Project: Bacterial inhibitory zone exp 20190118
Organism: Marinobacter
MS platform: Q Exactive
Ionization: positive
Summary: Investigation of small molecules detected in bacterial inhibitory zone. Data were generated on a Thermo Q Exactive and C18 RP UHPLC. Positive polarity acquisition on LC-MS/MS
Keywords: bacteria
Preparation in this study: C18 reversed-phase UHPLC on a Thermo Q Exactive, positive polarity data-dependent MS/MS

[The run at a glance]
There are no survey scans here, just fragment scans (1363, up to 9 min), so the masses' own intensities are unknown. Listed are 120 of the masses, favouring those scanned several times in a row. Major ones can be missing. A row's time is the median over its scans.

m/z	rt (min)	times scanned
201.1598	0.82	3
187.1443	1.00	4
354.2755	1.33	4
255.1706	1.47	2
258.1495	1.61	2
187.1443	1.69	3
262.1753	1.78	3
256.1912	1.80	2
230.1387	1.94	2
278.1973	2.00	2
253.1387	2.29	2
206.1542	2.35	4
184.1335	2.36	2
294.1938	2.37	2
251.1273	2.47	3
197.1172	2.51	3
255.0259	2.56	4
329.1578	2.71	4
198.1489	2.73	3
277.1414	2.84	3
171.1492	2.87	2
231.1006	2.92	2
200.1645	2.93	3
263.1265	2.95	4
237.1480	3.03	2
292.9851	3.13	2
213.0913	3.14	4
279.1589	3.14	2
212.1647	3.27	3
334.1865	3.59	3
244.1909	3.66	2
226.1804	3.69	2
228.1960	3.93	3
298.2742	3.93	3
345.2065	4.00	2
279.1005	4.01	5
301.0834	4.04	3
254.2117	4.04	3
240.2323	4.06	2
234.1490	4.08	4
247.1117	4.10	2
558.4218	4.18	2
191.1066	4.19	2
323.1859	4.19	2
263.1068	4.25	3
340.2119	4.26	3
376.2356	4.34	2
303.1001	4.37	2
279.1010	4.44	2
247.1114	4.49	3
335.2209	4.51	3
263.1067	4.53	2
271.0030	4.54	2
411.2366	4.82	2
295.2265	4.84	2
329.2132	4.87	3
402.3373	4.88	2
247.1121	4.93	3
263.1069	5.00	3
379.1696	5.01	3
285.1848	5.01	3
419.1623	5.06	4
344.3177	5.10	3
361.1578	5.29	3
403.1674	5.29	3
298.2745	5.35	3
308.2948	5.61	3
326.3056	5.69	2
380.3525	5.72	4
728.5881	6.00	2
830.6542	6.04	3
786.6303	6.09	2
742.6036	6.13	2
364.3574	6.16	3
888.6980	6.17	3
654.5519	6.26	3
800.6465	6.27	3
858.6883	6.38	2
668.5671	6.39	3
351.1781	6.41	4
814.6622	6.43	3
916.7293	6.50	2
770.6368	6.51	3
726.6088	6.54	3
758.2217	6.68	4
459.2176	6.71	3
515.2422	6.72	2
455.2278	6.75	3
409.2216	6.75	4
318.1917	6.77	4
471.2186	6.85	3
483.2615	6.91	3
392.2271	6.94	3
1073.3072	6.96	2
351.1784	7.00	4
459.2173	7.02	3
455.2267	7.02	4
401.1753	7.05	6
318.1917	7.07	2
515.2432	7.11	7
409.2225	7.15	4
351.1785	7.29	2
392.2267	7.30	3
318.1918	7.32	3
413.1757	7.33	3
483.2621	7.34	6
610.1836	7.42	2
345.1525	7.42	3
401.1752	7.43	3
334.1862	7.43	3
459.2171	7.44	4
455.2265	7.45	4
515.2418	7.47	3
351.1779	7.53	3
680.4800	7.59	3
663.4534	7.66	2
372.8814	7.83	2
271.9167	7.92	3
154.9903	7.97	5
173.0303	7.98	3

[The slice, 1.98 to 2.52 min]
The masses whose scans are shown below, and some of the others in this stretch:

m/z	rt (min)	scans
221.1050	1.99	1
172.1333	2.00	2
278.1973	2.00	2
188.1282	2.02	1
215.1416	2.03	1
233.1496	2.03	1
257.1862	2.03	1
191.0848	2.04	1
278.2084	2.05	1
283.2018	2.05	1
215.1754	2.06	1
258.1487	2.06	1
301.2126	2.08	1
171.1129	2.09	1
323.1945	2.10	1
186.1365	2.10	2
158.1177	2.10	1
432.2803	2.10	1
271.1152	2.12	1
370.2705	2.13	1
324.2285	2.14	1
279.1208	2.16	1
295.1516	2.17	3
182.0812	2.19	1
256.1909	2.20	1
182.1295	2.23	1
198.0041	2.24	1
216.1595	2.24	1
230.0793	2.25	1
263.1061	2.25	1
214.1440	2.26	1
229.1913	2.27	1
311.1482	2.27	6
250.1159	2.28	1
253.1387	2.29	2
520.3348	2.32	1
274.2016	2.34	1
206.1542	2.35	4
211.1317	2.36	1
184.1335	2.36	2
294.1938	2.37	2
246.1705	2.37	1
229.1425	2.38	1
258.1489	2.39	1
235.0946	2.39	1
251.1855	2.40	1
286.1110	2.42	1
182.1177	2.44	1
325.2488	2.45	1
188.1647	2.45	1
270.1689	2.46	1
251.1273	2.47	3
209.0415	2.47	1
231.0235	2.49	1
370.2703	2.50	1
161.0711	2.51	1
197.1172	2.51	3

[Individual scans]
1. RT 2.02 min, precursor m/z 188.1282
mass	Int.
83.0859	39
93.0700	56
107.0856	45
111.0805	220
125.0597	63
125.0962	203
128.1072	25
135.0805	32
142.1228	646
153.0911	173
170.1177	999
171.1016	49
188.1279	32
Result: Likely formula C9H17NO3 ([M+H]+, ion C9H18NO3+). Likely class: Fatty Acyls.
Peaks: m/z 93.0700 C7H9+; m/z 107.0856 C8H11+; m/z 111.0805 C7H11O+; m/z 125.0597 C7H9O2+; m/z 125.0962 C8H13O+; m/z 142.1228 C8H16NO+; m/z 153.0911 C9H13O2+; m/z 170.1177 C9H16NO2+; m/z 171.1016 C9H15O3+; m/z 188.1279 C9H18NO3+ (precursor)
Possible structures for C9H17NO3 [M+H]+ (probability): 9-amino-9-oxononanoic acid, NC(=O)CCCCCCCC(=O)O 0.52; 8-amino-7-oxononanoic acid, CC(N)C(=O)CCCCCC(=O)O 0.07; 8-amino-2-methyl-8-oxooctanoic acid, CC(CCCCCC(N)=O)C(=O)O 0.05; not listed 0.36

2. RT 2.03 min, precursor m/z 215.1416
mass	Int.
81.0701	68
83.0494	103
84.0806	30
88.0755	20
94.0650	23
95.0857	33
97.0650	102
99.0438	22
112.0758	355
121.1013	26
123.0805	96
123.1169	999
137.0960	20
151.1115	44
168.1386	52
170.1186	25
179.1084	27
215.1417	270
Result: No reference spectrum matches. No confident formula. Fragments with one fitting formula: 123.1169 C9H15+, 97.0650 C6H9O+, 83.0494 C5H7O+, 81.0701 C6H9+.

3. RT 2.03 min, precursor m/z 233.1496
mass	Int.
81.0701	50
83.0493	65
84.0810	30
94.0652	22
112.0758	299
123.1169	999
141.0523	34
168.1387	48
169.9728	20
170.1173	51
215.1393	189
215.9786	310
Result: Ion formula probably C10H21N2O4+.
Peaks: m/z 81.0701 C6H9+; m/z 83.0493 C5H7O+; m/z 112.0758 C6H10NO+; m/z 123.1169 C9H15+; m/z 170.1173 C9H16NO2+; m/z 215.1393 C10H19N2O3+

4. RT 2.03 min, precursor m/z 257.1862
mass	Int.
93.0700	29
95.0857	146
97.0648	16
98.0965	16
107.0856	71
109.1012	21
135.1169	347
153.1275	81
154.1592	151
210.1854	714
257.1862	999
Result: Ion formula probably C13H25N2O3+.
Peaks: m/z 93.0700 C7H9+; m/z 95.0857 C7H11+; m/z 107.0856 C8H11+; m/z 135.1169 C10H15+; m/z 153.1275 C10H17O+; m/z 154.1592 C10H20N+; m/z 257.1862 C13H25N2O3+ (precursor)

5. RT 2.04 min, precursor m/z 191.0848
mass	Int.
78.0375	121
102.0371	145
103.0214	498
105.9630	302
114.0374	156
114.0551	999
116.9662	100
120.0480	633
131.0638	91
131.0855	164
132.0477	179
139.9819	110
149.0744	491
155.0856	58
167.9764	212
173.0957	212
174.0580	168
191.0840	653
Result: Likely formula C7H14N2O2S ([M+H]+, ion C7H15N2O2S+). Likely class: Carboxylic acids and derivatives.
Peaks: m/z 78.0375 C2H8NS+; m/z 102.0371 C4H8NS+; m/z 103.0214 C4H7OS+; m/z 114.0374 C5H8NS+; m/z 114.0551 C5H8NO2+; m/z 120.0480 C4H10NOS+; m/z 131.0638 C5H11N2S+; m/z 132.0477 C5H10NOS+; m/z 149.0744 C5H13N2OS+; m/z 174.0580 C7H12NO2S+; m/z 191.0840 C7H15N2O2S+ (precursor)
Possible structures for C7H14N2O2S [M+H]+ (probability): S-[2-(3-aminopropanoylamino)ethyl] ethanethioate, CC(=O)SCCNC(=O)CCN 0.38; CC(=O)NCCC(=O)SCCN (in silico) 0.04; not listed 0.58

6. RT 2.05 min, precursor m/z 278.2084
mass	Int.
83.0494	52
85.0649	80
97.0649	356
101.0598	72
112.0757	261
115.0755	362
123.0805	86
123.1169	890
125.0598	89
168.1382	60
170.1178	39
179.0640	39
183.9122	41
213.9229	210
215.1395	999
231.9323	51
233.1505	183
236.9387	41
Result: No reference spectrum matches. No confident formula. Neutral losses: C2H7N to 233.1505. Fragments with one fitting formula: 123.1169 C9H15+, 115.0755 C6H11O2+, 101.0598 C5H9O2+, 97.0649 C6H9O+, 85.0649 C5H9O+, 83.0494 C5H7O+.

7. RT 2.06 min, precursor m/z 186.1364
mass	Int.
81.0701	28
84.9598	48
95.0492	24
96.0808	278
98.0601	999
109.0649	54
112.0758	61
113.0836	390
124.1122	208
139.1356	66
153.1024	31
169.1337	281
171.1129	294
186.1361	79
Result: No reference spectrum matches. No confident formula. Fragments with one fitting formula: 124.1122 C8H14N+.

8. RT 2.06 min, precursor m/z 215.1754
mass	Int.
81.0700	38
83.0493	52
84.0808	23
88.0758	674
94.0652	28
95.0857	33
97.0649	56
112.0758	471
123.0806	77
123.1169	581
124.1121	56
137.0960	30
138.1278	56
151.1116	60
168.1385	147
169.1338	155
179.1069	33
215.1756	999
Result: Likely formula C11H22N2O2 ([M+H]+, ion C11H23N2O2+).
Peaks: m/z 81.0700 C6H9+; m/z 83.0493 C5H7O+; m/z 88.0758 C4H10NO+; m/z 94.0652 C6H8N+; m/z 95.0857 C7H11+; m/z 97.0649 C6H9O+; m/z 112.0758 C6H10NO+; m/z 123.0806 C8H11O+; m/z 123.1169 C9H15+; m/z 124.1121 C8H14N+; m/z 137.0960 C9H13O+; m/z 138.1278 C9H16N+; m/z 151.1116 C10H15O+; m/z 168.1385 C10H18NO+; m/z 169.1338 C9H17N2O+; m/z 215.1756 C11H23N2O2+ (precursor)

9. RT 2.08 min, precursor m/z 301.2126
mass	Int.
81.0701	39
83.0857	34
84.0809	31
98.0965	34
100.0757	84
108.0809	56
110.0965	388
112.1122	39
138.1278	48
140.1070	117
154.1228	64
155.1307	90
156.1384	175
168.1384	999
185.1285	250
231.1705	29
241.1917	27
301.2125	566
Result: Likely formula C15H28N2O4 ([M+H]+, ion C15H29N2O4+).
Peaks: m/z 100.0757 C5H10NO+; m/z 108.0809 C7H10N+; m/z 110.0965 C7H12N+; m/z 138.1278 C9H16N+; m/z 140.1070 C8H14NO+; m/z 154.1228 C9H16NO+; m/z 156.1384 C9H18NO+; m/z 168.1384 C10H18NO+; m/z 185.1285 C9H17N2O2+; m/z 301.2125 C15H29N2O4+ (precursor)

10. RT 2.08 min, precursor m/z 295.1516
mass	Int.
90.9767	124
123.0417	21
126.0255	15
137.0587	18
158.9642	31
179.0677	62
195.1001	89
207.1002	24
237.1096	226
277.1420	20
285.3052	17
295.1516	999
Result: Ion formula probably C14H24NaO5+.
Peaks: m/z 123.0417 C5H8NaO2+; m/z 179.0677 C8H12NaO3+; m/z 195.1001 C9H16NaO3+; m/z 207.1002 C10H16NaO3+; m/z 237.1096 C11H18NaO4+; m/z 277.1420 C14H22NaO4+; m/z 295.1516 C14H24NaO5+ (precursor)

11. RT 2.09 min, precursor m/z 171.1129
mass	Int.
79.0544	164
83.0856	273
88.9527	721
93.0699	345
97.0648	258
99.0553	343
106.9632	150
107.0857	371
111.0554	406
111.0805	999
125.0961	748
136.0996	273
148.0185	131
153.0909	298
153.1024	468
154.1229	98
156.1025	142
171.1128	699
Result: Likely formula C8H14N2O2 ([M+H]+, ion C8H15N2O2+).
Peaks: m/z 79.0544 C6H7+; m/z 83.0856 C6H11+; m/z 93.0699 C7H9+; m/z 97.0648 C6H9O+; m/z 99.0553 C4H7N2O+; m/z 111.0554 C5H7N2O+; m/z 111.0805 C7H11O+; m/z 136.0996 C8H12N2+•; m/z 153.1024 C8H13N2O+; m/z 171.1128 C8H15N2O2+ (precursor)

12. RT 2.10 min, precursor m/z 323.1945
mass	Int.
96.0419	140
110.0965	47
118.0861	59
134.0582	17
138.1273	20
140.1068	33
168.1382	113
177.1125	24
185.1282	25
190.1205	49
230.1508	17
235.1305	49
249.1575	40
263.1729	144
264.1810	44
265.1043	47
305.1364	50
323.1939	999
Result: Appears at about the same time as scan 9, and the two masses fit one molecule, C15H28N2O4, as [M+H]+ there and [M+Na]+ here. That would make the ion C15H28N2NaO4+.
Peaks: m/z 96.0419 C3H7NNaO+; m/z 110.0965 C7H12N+; m/z 118.0861 C5H12NO2+; m/z 134.0582 C6H9NNaO+; m/z 138.1273 C9H16N+; m/z 140.1068 C8H14NO+; m/z 168.1382 C10H18NO+; m/z 185.1282 C9H17N2O2+; m/z 190.1205 C10H17NNaO+; m/z 230.1508 C13H21NNaO+; m/z 235.1305 C12H20NaO3+; m/z 249.1575 C12H22N2NaO2+; m/z 263.1729 C13H24N2NaO2+; m/z 323.1939 C15H28N2NaO4+ (precursor)

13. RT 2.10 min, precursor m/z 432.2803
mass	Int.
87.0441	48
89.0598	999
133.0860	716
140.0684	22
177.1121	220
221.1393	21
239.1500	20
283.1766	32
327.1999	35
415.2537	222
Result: [M+NH4]+ of C18H38O10, probably Nonaethylene glycol, OCCOCCOCCOCCOCCOCCOCCOCCOCCO. Likely class: Organooxygen compounds.
Peaks: m/z 87.0441 C4H7O2+; m/z 89.0598 C4H9O2+ (*CCOCCO); m/z 133.0860 C6H13O3+ (*CCOCCOCCO); m/z 177.1121 C8H17O4+ (*CCOCCOCCOCCO); m/z 415.2537 C18H39O10+
Possible structures for C18H38O10 [M+NH4]+ (probability): Nonaethylene glycol, OCCOCCOCCOCCOCCOCCOCCOCCOCCO 0.88; not listed 0.12

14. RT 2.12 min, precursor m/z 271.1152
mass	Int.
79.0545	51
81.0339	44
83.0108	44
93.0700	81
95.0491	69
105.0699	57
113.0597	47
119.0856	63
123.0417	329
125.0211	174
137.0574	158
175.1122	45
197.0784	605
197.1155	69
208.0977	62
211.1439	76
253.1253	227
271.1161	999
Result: Ion formula probably C11H20NaO6+.
Peaks: m/z 79.0545 C6H7+; m/z 81.0339 C5H5O+; m/z 83.0108 C2H4NaO2+; m/z 93.0700 C7H9+; m/z 95.0491 C6H7O+; m/z 105.0699 C8H9+; m/z 113.0597 C6H9O2+; m/z 119.0856 C9H11+; m/z 123.0417 C5H8NaO2+; m/z 125.0211 C4H6NaO3+; m/z 137.0574 C6H10NaO2+; m/z 197.0784 C8H14NaO4+; m/z 197.1155 C9H18NaO3+; m/z 271.1161 C11H20NaO6+ (precursor)

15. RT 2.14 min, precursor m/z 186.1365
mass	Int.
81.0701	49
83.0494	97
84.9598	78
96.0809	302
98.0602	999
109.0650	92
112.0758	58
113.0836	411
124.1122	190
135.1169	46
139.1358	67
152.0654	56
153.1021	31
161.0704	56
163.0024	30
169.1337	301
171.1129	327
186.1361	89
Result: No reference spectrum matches. No confident formula. Fragments with one fitting formula: 124.1122 C8H14N+, 112.0758 C6H10NO+.

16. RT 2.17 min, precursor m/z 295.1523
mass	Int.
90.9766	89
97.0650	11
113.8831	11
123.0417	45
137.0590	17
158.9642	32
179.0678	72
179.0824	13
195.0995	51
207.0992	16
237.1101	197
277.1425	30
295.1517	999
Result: Ion formula probably C14H24NaO5+.
Peaks: m/z 97.0650 C6H9O+; m/z 123.0417 C5H8NaO2+; m/z 137.0590 C8H9O2+; m/z 179.0678 C8H12NaO3+; m/z 195.0995 C9H16NaO3+; m/z 207.0992 C10H16NaO3+; m/z 237.1101 C11H18NaO4+; m/z 277.1425 C14H22NaO4+; m/z 295.1517 C14H24NaO5+ (precursor)

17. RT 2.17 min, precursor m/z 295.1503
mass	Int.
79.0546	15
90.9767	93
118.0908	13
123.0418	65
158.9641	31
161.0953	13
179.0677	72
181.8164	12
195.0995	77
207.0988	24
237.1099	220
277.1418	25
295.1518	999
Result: Ion formula probably C14H24NaO5+.
Peaks: m/z 79.0546 C6H7+; m/z 123.0418 C5H8NaO2+; m/z 161.0953 C11H13O+; m/z 179.0677 C8H12NaO3+; m/z 195.0995 C9H16NaO3+; m/z 207.0988 C10H16NaO3+; m/z 237.1099 C11H18NaO4+; m/z 277.1418 C14H22NaO4+; m/z 295.1518 C14H24NaO5+ (precursor)

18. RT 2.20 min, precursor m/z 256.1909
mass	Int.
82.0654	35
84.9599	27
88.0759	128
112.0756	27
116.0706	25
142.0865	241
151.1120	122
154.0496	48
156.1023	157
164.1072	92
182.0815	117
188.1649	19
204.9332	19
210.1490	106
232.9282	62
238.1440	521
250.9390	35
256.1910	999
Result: Composition C14H26NO3+; not identified further.

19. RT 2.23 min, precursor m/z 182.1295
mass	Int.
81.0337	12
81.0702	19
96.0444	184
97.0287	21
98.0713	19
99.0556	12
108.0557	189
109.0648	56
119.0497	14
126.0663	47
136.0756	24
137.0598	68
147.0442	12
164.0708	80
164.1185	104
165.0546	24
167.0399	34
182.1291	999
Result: Likely formula C9H15N3O ([M+H]+, ion C9H16N3O+).
Peaks: m/z 81.0337 C5H5O+; m/z 81.0702 C6H9+; m/z 96.0444 C5H6NO+; m/z 98.0713 C4H8N3+; m/z 99.0556 C4H7N2O+; m/z 108.0557 C5H6N3+; m/z 109.0648 C7H9O+; m/z 126.0663 C5H8N3O+; m/z 136.0756 C8H10NO+; m/z 164.1185 C9H14N3+; m/z 182.1291 C9H16N3O+ (precursor)

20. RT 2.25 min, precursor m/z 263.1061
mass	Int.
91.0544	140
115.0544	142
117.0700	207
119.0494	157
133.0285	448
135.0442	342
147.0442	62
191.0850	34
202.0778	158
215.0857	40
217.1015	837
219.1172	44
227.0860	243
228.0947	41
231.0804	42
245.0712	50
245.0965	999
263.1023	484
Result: Likely formula C18H14O2 ([M+H]+, ion C18H15O2+).
Peaks: m/z 91.0544 C7H7+; m/z 115.0544 C9H7+; m/z 117.0700 C9H9+; m/z 119.0494 C8H7O+; m/z 133.0285 C8H5O2+; m/z 135.0442 C8H7O2+; m/z 147.0442 C9H7O2+; m/z 202.0778 C16H10+•; m/z 217.1015 C17H13+; m/z 219.1172 C17H15+; m/z 227.0860 C18H11+; m/z 231.0804 C17H11O+; m/z 245.0965 C18H13O+

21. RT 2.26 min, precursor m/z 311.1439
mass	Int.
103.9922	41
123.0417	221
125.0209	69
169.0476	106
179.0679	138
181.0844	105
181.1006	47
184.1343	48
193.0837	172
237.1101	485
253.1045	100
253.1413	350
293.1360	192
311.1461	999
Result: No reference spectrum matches. No confident formula.

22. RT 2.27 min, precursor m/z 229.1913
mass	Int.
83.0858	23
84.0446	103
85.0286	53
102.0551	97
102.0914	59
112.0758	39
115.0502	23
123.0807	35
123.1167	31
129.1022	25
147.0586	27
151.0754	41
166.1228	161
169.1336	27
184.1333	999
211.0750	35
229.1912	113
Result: Ion formula probably C12H25N2O2+. Another ion of the same compound would help confirm this.
Peaks: m/z 84.0446 C4H6NO+; m/z 85.0286 C4H5O2+; m/z 102.0551 C4H8NO2+; m/z 102.0914 C5H12NO+; m/z 166.1228 C10H16NO+; m/z 184.1333 C10H18NO2+; m/z 229.1912 C12H25N2O2+ (precursor)

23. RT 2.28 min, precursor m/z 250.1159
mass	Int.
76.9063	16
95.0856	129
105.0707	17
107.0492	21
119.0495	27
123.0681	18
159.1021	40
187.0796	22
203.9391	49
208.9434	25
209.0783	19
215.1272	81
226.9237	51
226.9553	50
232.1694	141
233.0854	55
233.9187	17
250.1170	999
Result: Ion formula probably C10H17N3NaO3+. Another ion of the same compound would help confirm this.

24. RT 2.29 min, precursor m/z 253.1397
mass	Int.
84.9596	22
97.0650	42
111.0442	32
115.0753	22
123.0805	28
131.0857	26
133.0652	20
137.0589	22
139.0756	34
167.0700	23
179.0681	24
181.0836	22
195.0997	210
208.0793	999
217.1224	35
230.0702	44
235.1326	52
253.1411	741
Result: Ion formula probably C12H22NaO4+. This scan alone may not settle the call.

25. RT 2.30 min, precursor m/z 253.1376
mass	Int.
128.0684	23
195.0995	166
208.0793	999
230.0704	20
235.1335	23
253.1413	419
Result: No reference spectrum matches. Ranked ion formulas (unconfirmed): C13H21N2OS+, score 0.13. Neutral losses: C2H7N to 208.0793.

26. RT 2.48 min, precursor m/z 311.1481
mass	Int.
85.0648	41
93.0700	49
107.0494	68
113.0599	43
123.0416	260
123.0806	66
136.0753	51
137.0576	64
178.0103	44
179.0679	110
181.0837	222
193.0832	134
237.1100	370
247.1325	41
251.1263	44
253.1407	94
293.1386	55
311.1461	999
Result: Likely formula C14H24O6 ([M+Na]+, ion C14H24NaO6+).
Peaks: m/z 85.0648 C5H9O+; m/z 93.0700 C7H9+; m/z 107.0494 C7H7O+; m/z 113.0599 C6H9O2+; m/z 123.0416 C5H8NaO2+; m/z 123.0806 C8H11O+; m/z 137.0576 C6H10NaO2+; m/z 179.0679 C8H12NaO3+; m/z 181.0837 C8H14NaO3+; m/z 193.0832 C9H14NaO3+; m/z 237.1100 C11H18NaO4+; m/z 251.1263 C12H20NaO4+; m/z 253.1407 C12H22NaO4+; m/z 311.1461 C14H24NaO6+ (precursor)

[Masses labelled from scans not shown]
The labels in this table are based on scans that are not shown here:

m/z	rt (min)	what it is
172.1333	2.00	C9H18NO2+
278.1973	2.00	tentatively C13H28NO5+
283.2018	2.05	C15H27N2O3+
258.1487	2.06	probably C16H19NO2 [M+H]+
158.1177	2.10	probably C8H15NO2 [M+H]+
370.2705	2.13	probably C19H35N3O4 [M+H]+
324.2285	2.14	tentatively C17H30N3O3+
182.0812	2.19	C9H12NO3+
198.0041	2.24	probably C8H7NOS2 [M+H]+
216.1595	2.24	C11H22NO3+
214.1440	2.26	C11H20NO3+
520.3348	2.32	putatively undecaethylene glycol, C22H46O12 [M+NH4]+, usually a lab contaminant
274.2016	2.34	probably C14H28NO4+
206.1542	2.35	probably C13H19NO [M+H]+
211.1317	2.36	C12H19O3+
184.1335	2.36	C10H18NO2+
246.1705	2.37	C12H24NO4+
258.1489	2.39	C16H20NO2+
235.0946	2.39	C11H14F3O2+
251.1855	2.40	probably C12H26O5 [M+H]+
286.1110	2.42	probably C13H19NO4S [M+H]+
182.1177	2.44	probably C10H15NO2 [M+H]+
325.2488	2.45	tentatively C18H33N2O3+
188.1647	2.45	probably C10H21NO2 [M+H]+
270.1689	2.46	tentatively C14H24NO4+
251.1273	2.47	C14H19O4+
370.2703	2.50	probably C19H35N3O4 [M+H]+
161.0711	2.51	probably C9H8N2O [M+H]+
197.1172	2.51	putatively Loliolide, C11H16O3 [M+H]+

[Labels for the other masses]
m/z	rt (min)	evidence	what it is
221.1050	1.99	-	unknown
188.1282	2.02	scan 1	probably C9H17NO3 [M+H]+
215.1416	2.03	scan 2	unknown
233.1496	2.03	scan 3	tentatively C10H21N2O4+
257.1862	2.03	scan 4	tentatively C13H25N2O3+
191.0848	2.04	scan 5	probably C7H14N2O2S [M+H]+
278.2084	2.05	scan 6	unknown
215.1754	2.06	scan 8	probably C11H22N2O2 [M+H]+
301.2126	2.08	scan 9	probably C15H28N2O4 [M+H]+
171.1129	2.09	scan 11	probably C8H14N2O2 [M+H]+
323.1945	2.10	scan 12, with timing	probably [M+Na]+ of the molecule that gives 301.2126 (C15H28N2O4)
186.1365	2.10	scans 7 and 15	unknown
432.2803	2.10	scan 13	likely Nonaethylene glycol, C18H38O10 [M+NH4]+, usually a lab contaminant
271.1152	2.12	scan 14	tentatively C11H20NaO6+
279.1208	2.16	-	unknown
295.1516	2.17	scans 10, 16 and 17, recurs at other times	tentatively C14H24NaO5+ (perhaps background, or a peak's tail)
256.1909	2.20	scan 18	probably C14H26NO3+
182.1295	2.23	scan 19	probably C9H15N3O [M+H]+
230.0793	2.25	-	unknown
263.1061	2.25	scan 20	probably C18H14O2 [M+H]+
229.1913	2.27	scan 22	tentatively C12H25N2O2+
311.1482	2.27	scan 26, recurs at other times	probably C14H24O6 [M+Na]+ (perhaps background, or a peak's tail)
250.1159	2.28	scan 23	tentatively C10H17N3NaO3+
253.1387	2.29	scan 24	tentatively C12H22NaO4+
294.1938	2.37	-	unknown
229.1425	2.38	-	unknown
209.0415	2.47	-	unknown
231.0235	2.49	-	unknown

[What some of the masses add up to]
- At 2.08 min, 2 masses probably come from one molecule, C15H28N2O4: 301.2126 [M+H]+ and 323.1945 [M+Na]+.